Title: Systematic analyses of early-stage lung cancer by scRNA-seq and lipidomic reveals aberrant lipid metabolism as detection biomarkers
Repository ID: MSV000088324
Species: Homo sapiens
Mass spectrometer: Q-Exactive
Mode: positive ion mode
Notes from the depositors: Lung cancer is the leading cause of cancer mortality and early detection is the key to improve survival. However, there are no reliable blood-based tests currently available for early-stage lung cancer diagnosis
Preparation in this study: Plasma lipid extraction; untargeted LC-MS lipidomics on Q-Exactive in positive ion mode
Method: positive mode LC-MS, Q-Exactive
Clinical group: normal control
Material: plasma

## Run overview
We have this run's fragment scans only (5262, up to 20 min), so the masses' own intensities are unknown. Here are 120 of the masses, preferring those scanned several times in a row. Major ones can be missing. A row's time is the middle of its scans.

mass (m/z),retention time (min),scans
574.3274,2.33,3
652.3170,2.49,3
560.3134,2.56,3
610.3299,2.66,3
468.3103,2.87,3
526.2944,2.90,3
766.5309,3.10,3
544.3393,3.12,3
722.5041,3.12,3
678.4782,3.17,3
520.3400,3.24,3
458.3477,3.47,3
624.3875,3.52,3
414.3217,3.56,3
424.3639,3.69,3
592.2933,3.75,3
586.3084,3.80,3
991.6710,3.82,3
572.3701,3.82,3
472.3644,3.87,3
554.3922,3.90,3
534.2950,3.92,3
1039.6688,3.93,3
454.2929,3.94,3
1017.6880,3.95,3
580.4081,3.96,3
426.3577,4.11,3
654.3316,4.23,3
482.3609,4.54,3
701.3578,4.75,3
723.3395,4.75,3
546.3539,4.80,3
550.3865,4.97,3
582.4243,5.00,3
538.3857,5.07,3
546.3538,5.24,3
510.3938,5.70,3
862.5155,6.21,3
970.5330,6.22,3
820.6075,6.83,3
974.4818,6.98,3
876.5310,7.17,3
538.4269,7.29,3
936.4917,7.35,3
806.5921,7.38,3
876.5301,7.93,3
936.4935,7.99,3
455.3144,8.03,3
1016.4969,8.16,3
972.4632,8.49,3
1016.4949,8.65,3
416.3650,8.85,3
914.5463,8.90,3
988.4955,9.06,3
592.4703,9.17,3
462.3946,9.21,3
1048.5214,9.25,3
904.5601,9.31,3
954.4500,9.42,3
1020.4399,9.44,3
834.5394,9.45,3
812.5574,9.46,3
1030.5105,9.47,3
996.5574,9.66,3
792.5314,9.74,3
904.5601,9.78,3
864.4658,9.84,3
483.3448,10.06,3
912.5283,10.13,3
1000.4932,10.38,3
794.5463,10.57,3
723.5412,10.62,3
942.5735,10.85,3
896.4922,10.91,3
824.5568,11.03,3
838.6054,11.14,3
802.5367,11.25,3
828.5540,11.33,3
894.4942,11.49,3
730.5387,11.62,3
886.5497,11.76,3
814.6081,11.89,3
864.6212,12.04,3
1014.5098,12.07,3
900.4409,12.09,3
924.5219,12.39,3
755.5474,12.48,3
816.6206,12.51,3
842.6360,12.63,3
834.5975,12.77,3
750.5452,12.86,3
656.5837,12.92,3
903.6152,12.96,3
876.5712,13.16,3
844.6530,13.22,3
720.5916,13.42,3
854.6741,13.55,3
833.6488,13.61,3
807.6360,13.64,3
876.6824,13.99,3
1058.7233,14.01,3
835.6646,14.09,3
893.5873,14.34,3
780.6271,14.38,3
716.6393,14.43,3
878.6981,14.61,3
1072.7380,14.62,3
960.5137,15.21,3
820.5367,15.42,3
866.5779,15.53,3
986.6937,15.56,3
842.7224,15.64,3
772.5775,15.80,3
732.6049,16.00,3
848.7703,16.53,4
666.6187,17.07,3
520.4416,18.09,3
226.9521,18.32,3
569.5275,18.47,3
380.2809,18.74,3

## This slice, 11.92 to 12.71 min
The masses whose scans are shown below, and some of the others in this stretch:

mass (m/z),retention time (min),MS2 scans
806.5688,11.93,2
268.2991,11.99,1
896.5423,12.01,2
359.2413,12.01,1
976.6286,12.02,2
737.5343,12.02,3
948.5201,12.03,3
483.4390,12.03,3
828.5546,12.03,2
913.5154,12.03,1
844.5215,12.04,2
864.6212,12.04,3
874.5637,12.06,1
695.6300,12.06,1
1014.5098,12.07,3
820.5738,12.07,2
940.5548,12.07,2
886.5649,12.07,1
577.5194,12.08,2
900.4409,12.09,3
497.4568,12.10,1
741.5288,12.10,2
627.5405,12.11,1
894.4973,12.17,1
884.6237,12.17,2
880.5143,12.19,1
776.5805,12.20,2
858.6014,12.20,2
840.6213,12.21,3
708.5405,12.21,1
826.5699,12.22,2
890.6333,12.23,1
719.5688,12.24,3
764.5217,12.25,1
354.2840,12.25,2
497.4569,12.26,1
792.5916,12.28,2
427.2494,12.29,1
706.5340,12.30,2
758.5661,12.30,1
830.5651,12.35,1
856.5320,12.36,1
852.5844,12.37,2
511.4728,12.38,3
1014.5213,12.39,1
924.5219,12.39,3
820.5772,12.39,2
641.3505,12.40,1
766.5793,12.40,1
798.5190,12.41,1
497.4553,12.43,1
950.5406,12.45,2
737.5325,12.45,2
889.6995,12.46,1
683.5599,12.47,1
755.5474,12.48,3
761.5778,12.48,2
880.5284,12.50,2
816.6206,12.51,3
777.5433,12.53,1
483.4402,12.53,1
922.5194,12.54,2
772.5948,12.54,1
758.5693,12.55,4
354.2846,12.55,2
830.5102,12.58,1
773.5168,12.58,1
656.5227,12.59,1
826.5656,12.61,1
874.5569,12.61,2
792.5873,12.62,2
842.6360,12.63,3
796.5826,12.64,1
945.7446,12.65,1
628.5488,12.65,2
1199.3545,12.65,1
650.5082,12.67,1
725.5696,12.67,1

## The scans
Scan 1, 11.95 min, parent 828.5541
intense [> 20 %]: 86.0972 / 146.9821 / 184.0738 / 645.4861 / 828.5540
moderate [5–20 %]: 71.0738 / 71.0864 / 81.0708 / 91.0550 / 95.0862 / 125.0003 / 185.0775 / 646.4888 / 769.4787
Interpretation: Assigned product ions: 769.4787 C43H71NaO8P+, 146.9821 C2H5NaO4P+, 86.0972 C5H12N+. Best ion formula, uncertain: C46H80NNaO8P+. (p = 0.85)

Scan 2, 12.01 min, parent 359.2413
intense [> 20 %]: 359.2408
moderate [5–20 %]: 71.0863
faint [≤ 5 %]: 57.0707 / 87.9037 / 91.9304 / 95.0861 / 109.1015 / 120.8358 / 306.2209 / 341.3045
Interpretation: Likely formula C17H36O6 ([M+Na]+, ion C17H36NaO6+). (p = 0.88) Class: Organooxygen compounds. Another ion of the same compound would help confirm this.

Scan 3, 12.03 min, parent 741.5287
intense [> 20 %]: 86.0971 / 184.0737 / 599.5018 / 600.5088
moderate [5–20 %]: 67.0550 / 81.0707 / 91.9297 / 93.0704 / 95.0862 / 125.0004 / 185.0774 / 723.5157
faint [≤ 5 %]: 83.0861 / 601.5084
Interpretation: Precursor loses C2H8NO4P to 600.5088. Best ion formula, uncertain: C41H75NO8P+. What was isolated is the M+1 isotope of that ion. (p = 0.80)

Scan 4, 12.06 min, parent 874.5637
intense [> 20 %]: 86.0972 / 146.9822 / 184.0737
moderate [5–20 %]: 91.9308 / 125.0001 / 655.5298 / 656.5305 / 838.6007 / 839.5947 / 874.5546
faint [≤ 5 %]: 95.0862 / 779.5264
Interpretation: Best ion formula, uncertain: C47H82NNaO10P+. Another ion of the same compound would help confirm this. (p = 0.77)

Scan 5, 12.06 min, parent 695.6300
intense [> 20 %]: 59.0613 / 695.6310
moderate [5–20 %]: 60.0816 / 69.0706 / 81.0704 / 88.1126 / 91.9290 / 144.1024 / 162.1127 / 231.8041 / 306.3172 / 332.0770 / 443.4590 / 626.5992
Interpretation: Best ion formula, uncertain: C42H83N2O5+. This scan alone may not settle the call. (p = 0.73)

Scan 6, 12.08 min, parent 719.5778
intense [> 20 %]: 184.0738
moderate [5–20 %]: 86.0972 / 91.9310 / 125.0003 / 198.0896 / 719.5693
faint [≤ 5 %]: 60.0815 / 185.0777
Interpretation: Likely formula C39H79N2O7P ([M+H]+, ion C39H80N2O7P+). (p = 0.86)

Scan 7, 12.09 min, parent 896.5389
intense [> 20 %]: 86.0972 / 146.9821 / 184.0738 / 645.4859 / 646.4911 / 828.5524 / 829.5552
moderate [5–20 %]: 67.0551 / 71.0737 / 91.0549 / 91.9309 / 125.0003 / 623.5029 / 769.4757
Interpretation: Low-mass fragments fit 91.0549 C7H7+, 86.0972 C5H12N+, 67.0551 C5H7+.

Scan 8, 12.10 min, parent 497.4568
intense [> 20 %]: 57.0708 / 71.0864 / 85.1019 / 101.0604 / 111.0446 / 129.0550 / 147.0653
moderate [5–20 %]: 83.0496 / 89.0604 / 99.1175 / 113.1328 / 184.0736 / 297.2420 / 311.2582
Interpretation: Assigned ions: 71.0864 C5H11+, 57.0708 C4H9+. Composition C31H61O4+; not identified further. (p = 0.99) Class: Fatty Acyls.

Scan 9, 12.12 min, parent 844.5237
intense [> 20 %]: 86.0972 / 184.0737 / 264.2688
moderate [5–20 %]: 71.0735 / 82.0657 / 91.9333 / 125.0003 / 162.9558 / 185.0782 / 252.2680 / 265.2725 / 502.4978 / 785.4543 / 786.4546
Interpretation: Precursor loses C3H9N to 785.4543. Low-mass fragments fit 86.0972 C5H12N+, 82.0657 C5H8N+.

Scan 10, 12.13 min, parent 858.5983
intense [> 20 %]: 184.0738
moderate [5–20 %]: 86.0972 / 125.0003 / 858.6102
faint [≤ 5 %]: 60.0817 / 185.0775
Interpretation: [M+H]+ of PC 42:8, C50H84NO8P (rule-based lipid annotation).

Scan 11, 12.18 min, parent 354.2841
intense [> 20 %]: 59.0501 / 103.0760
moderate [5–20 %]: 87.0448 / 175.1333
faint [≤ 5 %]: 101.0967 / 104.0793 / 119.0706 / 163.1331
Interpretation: Likely formula C17H36O6 ([M+NH4]+, ion C17H40NO6+). (p = 0.95).
Possible structures for C17H36O6 [M+NH4]+ (probability):
CCCCOCCOCCOCOCCOCCOCCCC 42%
none of these 58%

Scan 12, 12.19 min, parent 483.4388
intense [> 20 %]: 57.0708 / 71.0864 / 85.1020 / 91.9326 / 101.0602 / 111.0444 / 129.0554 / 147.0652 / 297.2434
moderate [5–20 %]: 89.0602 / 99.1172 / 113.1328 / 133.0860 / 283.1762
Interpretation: Likely formula C30H58O4 ([M+H]+, ion C30H59O4+). (p = 0.97).
Possible structures for C30H58O4 [M+H]+ (probability):
bis(10-methylundecyl) hexanedioate, CC(C)CCCCCCCCCOC(=O)CCCCC(=O)OCCCCCCCCCC(C)C 24%
didodecyl hexanedioate, CCCCCCCCCCCCOC(=O)CCCCC(=O)OCCCCCCCCCCCC 9%
bis(2-ethyldecyl) hexanedioate, CCCCCCCCC(CC)COC(=O)CCCCC(=O)OCC(CC)CCCCCCCC 5%
bis(2-butyloctyl) hexanedioate, CCCCCCC(CCCC)COC(=O)CCCCC(=O)OCC(CCCC)CCCCCC 4%
none of these 58%

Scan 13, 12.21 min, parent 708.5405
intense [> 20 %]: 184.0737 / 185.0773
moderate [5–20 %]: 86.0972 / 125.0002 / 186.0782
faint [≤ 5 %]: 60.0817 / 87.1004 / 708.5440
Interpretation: Tentatively the lipid PC 30:0 (C38H76NO8P, [M+H]+). What was isolated is the M+2 isotope of that ion. (p = 0.54)

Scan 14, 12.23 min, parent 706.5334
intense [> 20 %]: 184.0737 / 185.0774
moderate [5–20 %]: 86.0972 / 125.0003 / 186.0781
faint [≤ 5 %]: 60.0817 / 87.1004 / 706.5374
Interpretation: Lipid PC 30:0 (C38H76NO8P, [M+H]+), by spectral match.

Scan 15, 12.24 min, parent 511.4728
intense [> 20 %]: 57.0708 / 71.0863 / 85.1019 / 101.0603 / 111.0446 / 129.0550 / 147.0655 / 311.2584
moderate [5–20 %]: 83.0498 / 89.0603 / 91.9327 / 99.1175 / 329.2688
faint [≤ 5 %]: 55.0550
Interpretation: Assigned product ions: 71.0863 C5H11+, 57.0708 C4H9+. Composition C32H63O4+; not identified further. (p = 0.99) Class: Fatty Acyls.

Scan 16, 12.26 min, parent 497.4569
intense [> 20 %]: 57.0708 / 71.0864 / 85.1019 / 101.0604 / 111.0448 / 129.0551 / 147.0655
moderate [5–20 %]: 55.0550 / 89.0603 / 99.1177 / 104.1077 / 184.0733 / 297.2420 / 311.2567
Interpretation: Fragment formulas: 85.1019 C6H13+, 71.0864 C5H11+, 57.0708 C4H9+. Composition C31H61O4+; not identified further. (p = 0.99)

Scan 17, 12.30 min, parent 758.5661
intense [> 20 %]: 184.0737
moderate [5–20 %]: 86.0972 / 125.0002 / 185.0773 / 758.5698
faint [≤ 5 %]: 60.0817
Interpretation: Peaks explained: 125.0002 C2H6O4P+, 86.0972 C5H12N+. Fragments are those of a phosphatidylcholine. Mass fits PC 34:2, C42H80NO8P, as [M+H]+. Sum composition; the individual chains are not resolved.

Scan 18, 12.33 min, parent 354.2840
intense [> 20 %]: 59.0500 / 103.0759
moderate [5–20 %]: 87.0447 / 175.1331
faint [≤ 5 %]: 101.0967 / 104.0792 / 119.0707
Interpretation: Likely formula C17H36O6 ([M+NH4]+, ion C17H40NO6+). (p = 0.95).
Possible structures for C17H36O6 [M+NH4]+ (probability):
CCCCOCCOCCOCOCCOCCOCCCC 42%
none of these 58%

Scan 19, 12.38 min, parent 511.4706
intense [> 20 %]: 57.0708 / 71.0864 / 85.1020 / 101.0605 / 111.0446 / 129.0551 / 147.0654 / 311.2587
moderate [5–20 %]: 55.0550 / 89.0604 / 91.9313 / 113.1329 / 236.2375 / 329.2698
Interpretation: Fragments: 147.0654 C6H11O4+, 129.0551 C6H9O3+, 101.0605 C5H9O2+, 85.1020 C6H13+, 71.0864 C5H11+, 57.0708 C4H9+. Composition C32H63O4+; not identified further. (p = 0.99) Class: Fatty Acyls.

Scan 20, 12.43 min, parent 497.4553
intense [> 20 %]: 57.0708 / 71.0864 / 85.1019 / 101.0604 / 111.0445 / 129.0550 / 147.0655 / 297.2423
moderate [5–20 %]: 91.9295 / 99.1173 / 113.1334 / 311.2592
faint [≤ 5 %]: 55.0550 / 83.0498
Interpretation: Composition C31H61O4+; not identified further. (p = 0.99)

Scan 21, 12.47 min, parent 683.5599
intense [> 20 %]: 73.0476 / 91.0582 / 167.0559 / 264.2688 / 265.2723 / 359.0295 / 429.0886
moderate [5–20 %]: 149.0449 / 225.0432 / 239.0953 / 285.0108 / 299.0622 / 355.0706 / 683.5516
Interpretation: Best ion formula, uncertain: C40H76NO7+. What was isolated is the M+1 isotope of that ion.

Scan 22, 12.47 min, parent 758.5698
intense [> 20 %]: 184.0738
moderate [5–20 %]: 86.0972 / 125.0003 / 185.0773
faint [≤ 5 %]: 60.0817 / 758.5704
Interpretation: Level 3: PC 34:2 | C42H80NO8P | [M+H]+. Only the total of carbons and double bonds is known.

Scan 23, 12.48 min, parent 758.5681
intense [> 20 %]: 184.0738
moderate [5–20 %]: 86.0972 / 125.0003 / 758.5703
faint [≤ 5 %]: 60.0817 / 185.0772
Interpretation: phosphatidylcholine; PC 34:2; C42H80NO8P; [M+H]+. Sum composition; the individual chains are not resolved.

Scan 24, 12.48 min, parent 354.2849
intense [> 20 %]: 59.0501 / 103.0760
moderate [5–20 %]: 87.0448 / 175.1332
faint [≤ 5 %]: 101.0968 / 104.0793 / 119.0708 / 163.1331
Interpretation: Likely formula C17H36O6 ([M+NH4]+, ion C17H40NO6+). (p = 0.95).
Possible structures for C17H36O6 [M+NH4]+ (probability):
CCCCOCCOCCOCOCCOCCOCCCC 42%
none of these 58%

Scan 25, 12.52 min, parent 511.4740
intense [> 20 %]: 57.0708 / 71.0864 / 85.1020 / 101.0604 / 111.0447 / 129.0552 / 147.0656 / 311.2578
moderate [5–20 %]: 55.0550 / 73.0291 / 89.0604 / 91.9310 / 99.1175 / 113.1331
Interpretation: Composition C32H63O4+; not identified further. (p = 0.99) Class: Fatty Acyls.

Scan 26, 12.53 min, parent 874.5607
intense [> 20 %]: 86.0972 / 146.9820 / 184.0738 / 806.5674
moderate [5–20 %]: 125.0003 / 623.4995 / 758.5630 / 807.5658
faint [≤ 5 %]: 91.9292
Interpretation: Composition C47H82NNaO10P+; not identified further. Another ion of the same compound would help confirm this. (p = 0.91)

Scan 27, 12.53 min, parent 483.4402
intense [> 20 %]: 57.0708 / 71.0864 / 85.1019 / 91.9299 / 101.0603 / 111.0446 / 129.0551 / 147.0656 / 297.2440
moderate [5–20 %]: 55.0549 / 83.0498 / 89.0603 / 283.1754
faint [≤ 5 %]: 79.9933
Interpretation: Likely formula C30H58O4 ([M+H]+, ion C30H59O4+). (p = 0.98).
Possible structures for C30H58O4 [M+H]+ (probability):
bis(10-methylundecyl) hexanedioate, CC(C)CCCCCCCCCOC(=O)CCCCC(=O)OCCCCCCCCCC(C)C 24%
didodecyl hexanedioate, CCCCCCCCCCCCOC(=O)CCCCC(=O)OCCCCCCCCCCCC 9%
bis(2-ethyldecyl) hexanedioate, CCCCCCCCC(CC)COC(=O)CCCCC(=O)OCC(CC)CCCCCCCC 5%
bis(2-butyloctyl) hexanedioate, CCCCCCC(CCCC)COC(=O)CCCCC(=O)OCC(CCCC)CCCCCC 4%
none of these 58%

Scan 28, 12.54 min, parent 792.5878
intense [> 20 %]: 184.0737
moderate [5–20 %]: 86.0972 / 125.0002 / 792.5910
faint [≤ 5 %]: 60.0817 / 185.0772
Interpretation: Fragments: 125.0002 C2H6O4P+, 86.0972 C5H12N+. Lipid: PC O-38:6 (C46H82NO7P, [M+H]+). Sum composition; the individual chains are not resolved.

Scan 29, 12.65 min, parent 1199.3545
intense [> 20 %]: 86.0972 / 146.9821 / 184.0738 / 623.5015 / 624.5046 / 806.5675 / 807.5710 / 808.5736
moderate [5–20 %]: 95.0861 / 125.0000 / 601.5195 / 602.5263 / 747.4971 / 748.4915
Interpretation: Low-mass fragments fit 95.0861 C7H11+, 86.0972 C5H12N+.

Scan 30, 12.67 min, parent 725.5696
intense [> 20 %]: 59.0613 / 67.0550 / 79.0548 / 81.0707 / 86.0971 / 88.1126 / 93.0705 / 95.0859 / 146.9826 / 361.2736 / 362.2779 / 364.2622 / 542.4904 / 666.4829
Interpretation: Low-mass fragments fit 88.1126 C5H14N+, 86.0971 C5H12N+, 81.0707 C6H9+, 67.0550 C5H7+, 59.0613 C2H7N2+. Often a marker: 86.0971 (leucine or isoleucine immonium); isomers are possible.

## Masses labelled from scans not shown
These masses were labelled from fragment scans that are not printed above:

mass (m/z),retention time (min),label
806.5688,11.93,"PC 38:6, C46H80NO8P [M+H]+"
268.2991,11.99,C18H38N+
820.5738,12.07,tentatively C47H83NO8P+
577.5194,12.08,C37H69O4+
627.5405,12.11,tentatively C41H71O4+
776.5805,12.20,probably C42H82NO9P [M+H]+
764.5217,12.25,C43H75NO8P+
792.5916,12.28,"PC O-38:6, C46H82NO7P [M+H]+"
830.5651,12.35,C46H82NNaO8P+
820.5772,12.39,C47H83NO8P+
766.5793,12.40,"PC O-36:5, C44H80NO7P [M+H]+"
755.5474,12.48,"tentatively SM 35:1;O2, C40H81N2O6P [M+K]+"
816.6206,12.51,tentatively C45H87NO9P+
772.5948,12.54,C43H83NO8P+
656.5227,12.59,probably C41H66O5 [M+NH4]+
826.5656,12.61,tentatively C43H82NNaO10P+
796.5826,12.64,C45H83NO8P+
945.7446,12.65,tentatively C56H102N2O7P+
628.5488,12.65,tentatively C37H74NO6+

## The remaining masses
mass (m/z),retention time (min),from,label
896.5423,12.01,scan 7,unlabelled
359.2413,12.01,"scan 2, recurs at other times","probably C17H36O6 [M+Na]+ (perhaps background, or a peak's tail)"
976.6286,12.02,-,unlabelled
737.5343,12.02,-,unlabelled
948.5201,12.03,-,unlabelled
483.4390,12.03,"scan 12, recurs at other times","probably C30H58O4 [M+H]+ (perhaps background, or a peak's tail)"
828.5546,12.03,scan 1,tentatively C46H80NNaO8P+
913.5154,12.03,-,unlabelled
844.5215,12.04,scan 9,unlabelled
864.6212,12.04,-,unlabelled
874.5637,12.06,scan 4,tentatively C47H82NNaO10P+
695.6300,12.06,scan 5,tentatively C42H83N2O5+
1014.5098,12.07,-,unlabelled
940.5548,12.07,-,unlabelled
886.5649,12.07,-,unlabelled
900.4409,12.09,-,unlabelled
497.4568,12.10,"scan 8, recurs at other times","C31H61O4+ (perhaps background, or a peak's tail)"
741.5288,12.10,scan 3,perhaps an isotope peak of C41H75NO8P+
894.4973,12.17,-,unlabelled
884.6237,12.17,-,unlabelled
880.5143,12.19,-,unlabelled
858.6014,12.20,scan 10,"PC 42:8, C50H84NO8P [M+H]+"
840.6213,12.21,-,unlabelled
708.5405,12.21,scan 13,perhaps an isotope peak of C38H77NO8P+
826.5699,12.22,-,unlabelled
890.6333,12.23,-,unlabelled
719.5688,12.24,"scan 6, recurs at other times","probably C39H79N2O7P [M+H]+ (perhaps background, or a peak's tail)"
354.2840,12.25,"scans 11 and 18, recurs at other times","probably C17H36O6 [M+NH4]+ (perhaps background, or a peak's tail)"
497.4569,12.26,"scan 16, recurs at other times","C31H61O4+ (perhaps background, or a peak's tail)"
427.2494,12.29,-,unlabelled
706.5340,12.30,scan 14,"putatively PC 30:0, C38H76NO8P [M+H]+"
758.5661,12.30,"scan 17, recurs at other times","PC 34:2, C42H80NO8P [M+H]+ (perhaps background, or a peak's tail)"
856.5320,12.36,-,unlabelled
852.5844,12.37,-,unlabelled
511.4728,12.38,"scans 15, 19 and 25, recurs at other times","C32H63O4+ (perhaps background, or a peak's tail)"
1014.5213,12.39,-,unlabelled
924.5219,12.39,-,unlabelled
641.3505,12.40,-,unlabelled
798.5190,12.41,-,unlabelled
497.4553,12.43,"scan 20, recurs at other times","C31H61O4+ (perhaps background, or a peak's tail)"
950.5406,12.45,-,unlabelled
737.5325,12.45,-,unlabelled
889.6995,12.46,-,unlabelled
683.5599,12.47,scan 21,perhaps an isotope peak of C40H76NO7+
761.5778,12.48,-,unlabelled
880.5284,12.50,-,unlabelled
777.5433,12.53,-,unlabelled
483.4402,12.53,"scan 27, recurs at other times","probably C30H58O4 [M+H]+ (perhaps background, or a peak's tail)"
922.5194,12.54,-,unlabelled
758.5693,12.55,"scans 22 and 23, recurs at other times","PC 34:2, C42H80NO8P [M+H]+ (perhaps background, or a peak's tail)"
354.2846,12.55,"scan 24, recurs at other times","probably C17H36O6 [M+NH4]+ (perhaps background, or a peak's tail)"
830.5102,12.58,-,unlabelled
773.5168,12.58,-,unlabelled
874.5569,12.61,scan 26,probably C47H82NNaO10P+
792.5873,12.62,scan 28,"PC O-38:6, C46H82NO7P [M+H]+"
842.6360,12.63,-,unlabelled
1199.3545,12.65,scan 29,unlabelled
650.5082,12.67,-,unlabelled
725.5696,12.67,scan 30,unlabelled